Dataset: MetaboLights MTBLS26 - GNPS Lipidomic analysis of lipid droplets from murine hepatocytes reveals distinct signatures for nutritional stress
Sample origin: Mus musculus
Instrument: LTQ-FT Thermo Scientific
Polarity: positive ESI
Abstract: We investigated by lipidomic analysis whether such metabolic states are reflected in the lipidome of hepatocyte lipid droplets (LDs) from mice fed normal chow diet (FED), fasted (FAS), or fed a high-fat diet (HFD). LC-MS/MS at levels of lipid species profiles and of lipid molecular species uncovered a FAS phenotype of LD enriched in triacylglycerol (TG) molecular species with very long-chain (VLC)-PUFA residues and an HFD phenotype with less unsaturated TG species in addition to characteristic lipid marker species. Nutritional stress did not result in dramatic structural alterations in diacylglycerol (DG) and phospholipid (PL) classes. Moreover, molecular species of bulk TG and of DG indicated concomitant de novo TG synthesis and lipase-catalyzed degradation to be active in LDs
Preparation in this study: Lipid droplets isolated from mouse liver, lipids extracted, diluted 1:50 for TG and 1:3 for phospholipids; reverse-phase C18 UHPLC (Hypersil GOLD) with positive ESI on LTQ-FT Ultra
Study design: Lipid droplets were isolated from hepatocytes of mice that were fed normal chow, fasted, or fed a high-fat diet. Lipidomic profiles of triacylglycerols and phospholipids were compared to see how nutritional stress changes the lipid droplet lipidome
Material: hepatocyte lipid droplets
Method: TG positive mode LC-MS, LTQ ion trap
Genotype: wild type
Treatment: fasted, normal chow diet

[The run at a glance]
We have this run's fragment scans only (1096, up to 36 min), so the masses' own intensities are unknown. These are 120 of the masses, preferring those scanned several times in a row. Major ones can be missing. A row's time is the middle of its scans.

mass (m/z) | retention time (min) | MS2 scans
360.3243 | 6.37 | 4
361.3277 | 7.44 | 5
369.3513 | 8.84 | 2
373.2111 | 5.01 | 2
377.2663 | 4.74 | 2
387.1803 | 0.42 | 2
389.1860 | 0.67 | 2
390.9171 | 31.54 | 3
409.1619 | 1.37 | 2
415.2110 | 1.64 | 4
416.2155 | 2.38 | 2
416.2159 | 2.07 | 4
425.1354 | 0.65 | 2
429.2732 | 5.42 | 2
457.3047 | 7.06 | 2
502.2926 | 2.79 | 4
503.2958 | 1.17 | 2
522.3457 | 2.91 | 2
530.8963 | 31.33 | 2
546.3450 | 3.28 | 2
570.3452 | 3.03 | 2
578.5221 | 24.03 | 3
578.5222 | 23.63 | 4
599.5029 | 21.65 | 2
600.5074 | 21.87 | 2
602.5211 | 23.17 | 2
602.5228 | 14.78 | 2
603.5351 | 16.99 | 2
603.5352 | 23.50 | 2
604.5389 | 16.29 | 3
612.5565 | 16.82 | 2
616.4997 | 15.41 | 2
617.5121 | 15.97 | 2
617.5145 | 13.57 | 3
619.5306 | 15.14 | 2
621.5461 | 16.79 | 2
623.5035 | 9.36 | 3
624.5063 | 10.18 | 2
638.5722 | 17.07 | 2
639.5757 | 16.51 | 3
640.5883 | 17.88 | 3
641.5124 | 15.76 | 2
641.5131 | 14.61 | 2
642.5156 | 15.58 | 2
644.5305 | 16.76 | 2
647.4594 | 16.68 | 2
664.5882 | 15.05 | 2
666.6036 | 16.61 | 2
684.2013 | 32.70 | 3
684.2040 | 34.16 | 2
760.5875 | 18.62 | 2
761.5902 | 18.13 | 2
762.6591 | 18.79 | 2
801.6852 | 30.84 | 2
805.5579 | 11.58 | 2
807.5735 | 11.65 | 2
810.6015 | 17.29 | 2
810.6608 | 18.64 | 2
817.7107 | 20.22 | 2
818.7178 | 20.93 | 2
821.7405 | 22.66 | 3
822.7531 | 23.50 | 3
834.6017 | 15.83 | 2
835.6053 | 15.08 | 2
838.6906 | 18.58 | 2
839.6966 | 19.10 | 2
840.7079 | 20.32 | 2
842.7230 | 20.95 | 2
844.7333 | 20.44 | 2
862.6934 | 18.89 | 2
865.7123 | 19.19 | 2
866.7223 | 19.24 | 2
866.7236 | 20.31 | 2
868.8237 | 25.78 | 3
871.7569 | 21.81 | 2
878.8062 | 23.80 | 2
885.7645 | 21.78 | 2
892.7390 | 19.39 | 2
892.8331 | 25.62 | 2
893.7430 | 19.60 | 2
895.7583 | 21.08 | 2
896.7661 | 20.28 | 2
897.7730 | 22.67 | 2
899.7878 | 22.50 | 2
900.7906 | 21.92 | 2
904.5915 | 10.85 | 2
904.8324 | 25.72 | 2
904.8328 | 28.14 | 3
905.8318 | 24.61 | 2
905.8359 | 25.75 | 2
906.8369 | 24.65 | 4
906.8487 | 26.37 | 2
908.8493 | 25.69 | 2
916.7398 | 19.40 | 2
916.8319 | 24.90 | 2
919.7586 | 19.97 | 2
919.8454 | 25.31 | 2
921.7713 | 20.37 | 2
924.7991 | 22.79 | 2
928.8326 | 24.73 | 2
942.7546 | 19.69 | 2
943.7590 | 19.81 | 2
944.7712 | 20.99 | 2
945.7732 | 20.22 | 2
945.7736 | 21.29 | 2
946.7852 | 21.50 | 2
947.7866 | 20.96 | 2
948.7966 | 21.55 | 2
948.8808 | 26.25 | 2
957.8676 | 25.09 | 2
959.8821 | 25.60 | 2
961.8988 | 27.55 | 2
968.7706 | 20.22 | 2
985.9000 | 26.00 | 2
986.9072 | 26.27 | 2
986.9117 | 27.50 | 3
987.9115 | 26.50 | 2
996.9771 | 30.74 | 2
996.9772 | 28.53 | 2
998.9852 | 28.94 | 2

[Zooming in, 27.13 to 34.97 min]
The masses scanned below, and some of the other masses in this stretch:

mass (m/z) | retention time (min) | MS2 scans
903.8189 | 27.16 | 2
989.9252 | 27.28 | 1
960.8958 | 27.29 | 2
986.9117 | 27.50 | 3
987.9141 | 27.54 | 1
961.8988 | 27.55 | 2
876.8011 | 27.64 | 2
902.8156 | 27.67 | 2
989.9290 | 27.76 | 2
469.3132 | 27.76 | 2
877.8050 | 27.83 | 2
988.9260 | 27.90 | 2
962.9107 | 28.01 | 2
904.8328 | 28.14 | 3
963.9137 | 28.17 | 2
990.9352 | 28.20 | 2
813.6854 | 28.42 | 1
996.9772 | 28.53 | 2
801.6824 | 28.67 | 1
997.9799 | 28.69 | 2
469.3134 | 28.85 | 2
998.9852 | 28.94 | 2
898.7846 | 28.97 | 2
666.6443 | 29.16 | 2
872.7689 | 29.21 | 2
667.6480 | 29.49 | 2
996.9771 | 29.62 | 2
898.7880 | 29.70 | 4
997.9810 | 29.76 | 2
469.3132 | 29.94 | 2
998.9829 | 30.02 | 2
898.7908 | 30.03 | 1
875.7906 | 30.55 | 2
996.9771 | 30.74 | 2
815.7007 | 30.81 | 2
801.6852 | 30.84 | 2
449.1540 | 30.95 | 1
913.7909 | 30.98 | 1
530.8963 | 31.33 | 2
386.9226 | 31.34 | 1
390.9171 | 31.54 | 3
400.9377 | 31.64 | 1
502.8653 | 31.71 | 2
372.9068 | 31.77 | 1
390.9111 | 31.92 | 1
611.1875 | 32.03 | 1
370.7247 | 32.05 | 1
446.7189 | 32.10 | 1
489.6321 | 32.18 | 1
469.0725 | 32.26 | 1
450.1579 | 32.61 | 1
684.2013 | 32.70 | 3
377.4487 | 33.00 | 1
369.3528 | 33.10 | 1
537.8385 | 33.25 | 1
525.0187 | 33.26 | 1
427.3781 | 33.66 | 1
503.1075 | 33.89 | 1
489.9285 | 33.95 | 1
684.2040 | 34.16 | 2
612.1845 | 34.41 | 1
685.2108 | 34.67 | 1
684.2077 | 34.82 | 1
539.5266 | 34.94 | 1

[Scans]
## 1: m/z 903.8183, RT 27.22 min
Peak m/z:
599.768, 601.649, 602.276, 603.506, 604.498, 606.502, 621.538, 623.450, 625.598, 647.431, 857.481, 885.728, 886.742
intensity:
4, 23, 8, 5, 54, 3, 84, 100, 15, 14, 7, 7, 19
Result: Ion formula probably C57H108NO6+. The selected precursor is its M+1 isotope peak. Estimated probability 0.67.

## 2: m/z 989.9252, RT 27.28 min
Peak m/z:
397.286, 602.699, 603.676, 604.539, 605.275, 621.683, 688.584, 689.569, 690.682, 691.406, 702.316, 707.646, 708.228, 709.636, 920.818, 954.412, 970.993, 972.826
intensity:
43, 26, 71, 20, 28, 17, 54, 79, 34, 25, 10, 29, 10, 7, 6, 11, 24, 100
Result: Ion formula probably C63H122NO6+. The selected precursor is its M+1 isotope peak.

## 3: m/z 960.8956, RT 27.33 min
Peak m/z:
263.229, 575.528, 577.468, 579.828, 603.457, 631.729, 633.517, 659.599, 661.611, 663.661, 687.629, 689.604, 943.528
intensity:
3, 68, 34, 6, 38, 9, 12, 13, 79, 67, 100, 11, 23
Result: Composition C61H118NO6+; not identified further. Estimated probability 1.00. Class: Glycerolipids.
Peaks: 575.528 C34H71O6+; 659.599 C43H79O4+; 661.611 C43H81O4+; 663.661 C44H87O3+; 687.629 C45H83O4+; 689.604 C44H81O5+

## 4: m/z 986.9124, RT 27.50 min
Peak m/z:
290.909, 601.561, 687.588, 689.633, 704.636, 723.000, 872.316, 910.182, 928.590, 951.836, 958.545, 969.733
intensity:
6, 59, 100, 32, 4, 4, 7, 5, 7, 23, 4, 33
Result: Ion formula probably C63H120NO6+. Estimated probability 0.74.
Peaks: 687.588 C44H79O5+

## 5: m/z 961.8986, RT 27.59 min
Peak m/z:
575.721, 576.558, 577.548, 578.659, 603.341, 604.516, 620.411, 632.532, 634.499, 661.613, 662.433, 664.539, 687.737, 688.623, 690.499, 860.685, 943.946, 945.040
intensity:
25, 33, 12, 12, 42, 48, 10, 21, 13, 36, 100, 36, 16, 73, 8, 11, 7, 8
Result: Ion formula probably C61H118NO6+. The selected precursor is its M+1 isotope peak.

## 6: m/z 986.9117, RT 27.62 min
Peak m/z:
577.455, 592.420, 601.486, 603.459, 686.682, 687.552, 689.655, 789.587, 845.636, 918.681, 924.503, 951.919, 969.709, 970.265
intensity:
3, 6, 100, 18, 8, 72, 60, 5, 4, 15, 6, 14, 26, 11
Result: Ion formula probably C63H120NO6+. Much of the strong signal is not assigned to this ion.

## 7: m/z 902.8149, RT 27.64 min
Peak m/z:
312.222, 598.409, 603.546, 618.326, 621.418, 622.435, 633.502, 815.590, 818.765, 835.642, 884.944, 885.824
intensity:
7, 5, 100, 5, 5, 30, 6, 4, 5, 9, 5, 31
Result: Composition C57H108NO6+; not identified further. Estimated probability 0.95.
Peaks: 818.765 C52H100NO5+ (C5H8O lost)

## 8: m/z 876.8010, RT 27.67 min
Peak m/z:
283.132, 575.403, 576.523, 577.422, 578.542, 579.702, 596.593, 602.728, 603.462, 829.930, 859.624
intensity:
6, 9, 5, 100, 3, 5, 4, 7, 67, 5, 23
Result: Ion formula probably C55H106NO6+. A better scan would help confirm this. Much of the strong signal is not assigned to this ion.

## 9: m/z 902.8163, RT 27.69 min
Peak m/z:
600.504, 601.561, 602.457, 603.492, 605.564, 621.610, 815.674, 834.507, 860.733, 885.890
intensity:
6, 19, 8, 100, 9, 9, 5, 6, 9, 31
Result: Ion formula probably C57H108NO6+. Estimated probability 0.61.
Peaks: 601.561 C40H73O3+

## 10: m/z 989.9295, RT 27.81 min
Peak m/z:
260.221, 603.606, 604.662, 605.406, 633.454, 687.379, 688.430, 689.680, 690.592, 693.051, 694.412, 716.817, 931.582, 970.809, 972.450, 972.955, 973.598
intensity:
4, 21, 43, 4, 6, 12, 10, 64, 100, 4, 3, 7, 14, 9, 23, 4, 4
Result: Ion formula probably C63H122NO6+. The selected precursor is its M+1 isotope peak.

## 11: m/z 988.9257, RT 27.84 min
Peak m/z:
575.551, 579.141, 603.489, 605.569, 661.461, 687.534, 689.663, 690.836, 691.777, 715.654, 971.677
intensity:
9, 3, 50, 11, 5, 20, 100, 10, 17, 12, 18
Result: Ion formula probably C63H122NO6+. A better scan would help confirm this. Estimated probability 0.73.
Peaks: 715.654 C47H87O4+

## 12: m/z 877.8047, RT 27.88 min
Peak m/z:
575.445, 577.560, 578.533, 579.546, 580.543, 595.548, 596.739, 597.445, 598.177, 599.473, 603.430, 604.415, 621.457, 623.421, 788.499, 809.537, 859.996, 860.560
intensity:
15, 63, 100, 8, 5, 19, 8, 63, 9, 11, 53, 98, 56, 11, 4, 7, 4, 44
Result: Ion formula probably C55H106NO6+. The selected precursor is its M+1 isotope peak.

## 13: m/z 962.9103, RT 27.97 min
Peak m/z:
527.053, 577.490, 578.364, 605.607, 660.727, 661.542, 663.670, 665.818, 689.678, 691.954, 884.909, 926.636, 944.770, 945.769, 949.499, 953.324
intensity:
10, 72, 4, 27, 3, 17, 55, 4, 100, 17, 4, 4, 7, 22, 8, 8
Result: Ion formula probably C61H120NO6+. Estimated probability 0.74.
Peaks: 663.670 C44H87O3+; 689.678 C46H89O3+; 884.909 C60H118NO2+ (CH2O4 lost)

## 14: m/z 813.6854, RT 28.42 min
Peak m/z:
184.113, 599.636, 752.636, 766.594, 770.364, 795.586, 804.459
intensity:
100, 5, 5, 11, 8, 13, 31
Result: Tentatively the lipid SM 42:2;O2 (C47H93N2O6P, [M+H]+). Estimated probability 0.52.
Peaks: 184.113 C13H14N+; 752.636 C45H87NO5P+ (C2H7NO lost)

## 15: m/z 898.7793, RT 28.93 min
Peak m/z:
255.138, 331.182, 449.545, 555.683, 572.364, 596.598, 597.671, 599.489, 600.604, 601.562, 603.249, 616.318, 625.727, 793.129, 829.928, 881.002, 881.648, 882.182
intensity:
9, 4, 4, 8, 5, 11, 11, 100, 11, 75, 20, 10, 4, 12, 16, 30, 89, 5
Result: Ion formula probably C57H104NO6+. A better scan would help confirm this. Estimated probability 0.74.
Peaks: 255.138 C17H19O2+; 596.598 C38H78NO3+; 600.604 C41H78NO+

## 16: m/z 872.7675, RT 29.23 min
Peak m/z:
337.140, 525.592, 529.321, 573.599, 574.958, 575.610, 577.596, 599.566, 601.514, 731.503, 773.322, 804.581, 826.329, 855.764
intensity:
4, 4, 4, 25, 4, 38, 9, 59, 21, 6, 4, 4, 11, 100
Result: Ion formula probably C55H102NO6+. Estimated probability 0.74.
Peaks: 573.599 C40H77O+; 575.610 C40H79O+; 577.596 C39H77O2+; 599.566 C37H75O5+; 601.514 C39H69O4+

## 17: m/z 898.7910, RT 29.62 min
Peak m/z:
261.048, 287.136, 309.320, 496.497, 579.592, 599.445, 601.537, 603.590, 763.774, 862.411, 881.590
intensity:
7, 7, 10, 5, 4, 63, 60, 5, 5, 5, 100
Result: Ion formula probably C55H105NNaO6+. This ion alone may not settle the call. Much of the strong signal is not assigned to this ion.

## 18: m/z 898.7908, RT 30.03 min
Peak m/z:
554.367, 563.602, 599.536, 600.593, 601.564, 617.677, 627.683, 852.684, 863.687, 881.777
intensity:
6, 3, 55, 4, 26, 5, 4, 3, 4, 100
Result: Composition C57H104NO6+; not identified further. Estimated probability 0.93.
Peaks: 599.536 C40H71O3+; 600.593 C37H78NO4+

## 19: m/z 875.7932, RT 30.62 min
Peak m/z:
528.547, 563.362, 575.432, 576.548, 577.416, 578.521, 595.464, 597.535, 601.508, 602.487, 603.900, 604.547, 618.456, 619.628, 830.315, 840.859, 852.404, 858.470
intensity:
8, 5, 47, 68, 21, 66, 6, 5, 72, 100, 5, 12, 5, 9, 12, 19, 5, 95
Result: Ion formula probably C55H104NO6+. The selected precursor is its M+1 isotope peak.

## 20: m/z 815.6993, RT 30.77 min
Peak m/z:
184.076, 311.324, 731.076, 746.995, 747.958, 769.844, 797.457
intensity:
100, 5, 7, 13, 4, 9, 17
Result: C47H96N2O6P+; most likely C47H95N2O6P as [M+H]+. No structure assigned. Estimated probability 1.00.
Peaks: 184.076 C12H10NO+

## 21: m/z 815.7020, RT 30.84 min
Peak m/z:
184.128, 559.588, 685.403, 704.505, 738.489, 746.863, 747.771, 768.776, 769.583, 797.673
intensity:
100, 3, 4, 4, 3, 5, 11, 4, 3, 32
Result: Composition C47H96N2O6P+; not identified further. A better scan would help confirm this. Much of the strong signal is not assigned to this ion.

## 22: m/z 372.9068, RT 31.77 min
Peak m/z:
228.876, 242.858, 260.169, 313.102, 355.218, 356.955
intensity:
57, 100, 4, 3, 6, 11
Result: Reads as inorganic or metal-containing ion. Estimated probability 0.65.

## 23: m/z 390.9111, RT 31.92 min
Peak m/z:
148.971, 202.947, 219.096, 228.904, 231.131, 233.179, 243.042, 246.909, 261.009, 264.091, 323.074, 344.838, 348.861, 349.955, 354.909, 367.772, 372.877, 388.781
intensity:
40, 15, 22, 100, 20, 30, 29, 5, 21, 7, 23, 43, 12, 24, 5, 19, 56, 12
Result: Reads as inorganic or metal-containing ion. Estimated probability 0.65.

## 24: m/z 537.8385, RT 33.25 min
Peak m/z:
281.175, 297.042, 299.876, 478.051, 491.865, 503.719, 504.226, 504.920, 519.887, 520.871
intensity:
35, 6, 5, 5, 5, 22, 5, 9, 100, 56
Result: Reads as inorganic or metal-containing ion. Estimated probability 0.65.

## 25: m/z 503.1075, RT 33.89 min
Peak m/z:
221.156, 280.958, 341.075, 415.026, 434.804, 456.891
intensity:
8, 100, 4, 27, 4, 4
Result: Reads as inorganic or metal-containing ion. Estimated probability 0.65.

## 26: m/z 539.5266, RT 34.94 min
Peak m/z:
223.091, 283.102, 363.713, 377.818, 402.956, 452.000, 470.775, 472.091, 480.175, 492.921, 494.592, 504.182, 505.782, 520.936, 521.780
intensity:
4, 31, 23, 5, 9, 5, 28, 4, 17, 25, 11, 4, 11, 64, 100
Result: Reads as inorganic or metal-containing ion. Estimated probability 0.65.

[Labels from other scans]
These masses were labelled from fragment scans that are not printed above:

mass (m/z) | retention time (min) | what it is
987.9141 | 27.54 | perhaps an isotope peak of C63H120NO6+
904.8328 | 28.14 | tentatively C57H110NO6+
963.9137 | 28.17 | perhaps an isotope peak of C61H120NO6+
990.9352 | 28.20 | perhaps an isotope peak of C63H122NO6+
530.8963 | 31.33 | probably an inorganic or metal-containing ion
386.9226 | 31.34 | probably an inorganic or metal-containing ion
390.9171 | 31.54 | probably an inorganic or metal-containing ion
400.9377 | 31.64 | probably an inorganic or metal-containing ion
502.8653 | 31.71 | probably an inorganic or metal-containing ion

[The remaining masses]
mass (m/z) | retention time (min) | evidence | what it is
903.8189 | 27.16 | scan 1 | perhaps an isotope peak of C57H108NO6+
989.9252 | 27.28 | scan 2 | perhaps an isotope peak of C63H122NO6+
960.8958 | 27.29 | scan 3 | C61H118NO6+
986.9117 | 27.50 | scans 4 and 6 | tentatively C63H120NO6+
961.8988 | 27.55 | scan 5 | perhaps an isotope peak of C61H118NO6+
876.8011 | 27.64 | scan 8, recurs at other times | tentatively C55H106NO6+ (the spectrum may be mixed) (perhaps background, or a peak's tail)
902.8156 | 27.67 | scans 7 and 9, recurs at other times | C57H108NO6+ (perhaps background, or a peak's tail)
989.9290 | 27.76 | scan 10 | perhaps an isotope peak of C63H122NO6+
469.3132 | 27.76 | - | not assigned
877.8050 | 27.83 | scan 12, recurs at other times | perhaps an isotope peak of C55H106NO6+ (perhaps background, or a peak's tail)
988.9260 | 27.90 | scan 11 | tentatively C63H122NO6+
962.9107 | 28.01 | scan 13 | tentatively C61H120NO6+
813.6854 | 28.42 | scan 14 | tentatively SM 42:2;O2, C47H93N2O6P [M+H]+
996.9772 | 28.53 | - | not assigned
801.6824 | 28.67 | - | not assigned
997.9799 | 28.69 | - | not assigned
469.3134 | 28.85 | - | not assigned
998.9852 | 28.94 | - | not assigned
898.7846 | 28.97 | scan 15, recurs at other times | tentatively C57H104NO6+ (perhaps background, or a peak's tail)
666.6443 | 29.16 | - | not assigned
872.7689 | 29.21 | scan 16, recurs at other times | tentatively C55H102NO6+ (perhaps background, or a peak's tail)
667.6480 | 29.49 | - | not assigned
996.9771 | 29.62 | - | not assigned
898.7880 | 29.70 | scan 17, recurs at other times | tentatively C55H105NNaO6+ (the spectrum may be mixed) (perhaps background, or a peak's tail)
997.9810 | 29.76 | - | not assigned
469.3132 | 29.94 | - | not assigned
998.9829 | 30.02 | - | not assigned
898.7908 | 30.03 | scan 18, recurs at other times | C57H104NO6+ (perhaps background, or a peak's tail)
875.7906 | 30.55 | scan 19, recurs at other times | perhaps an isotope peak of C55H104NO6+ (perhaps background, or a peak's tail)
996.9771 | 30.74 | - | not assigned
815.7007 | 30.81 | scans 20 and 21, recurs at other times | probably C47H95N2O6P [M+H]+ (perhaps background, or a peak's tail)
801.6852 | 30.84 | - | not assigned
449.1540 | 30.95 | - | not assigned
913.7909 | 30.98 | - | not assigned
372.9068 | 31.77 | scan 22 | probably an inorganic or metal-containing ion
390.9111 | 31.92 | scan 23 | probably an inorganic or metal-containing ion
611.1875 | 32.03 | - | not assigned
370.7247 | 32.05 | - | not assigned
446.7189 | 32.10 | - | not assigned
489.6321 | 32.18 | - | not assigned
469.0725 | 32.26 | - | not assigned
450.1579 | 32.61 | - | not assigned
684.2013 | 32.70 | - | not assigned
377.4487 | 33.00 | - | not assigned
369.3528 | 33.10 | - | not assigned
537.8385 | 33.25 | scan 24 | probably an inorganic or metal-containing ion
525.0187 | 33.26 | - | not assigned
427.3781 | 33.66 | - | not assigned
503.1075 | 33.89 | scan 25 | probably an inorganic or metal-containing ion
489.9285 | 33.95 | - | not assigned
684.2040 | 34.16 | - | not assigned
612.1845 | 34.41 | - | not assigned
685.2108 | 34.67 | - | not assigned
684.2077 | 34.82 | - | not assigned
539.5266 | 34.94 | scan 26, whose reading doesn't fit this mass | not assigned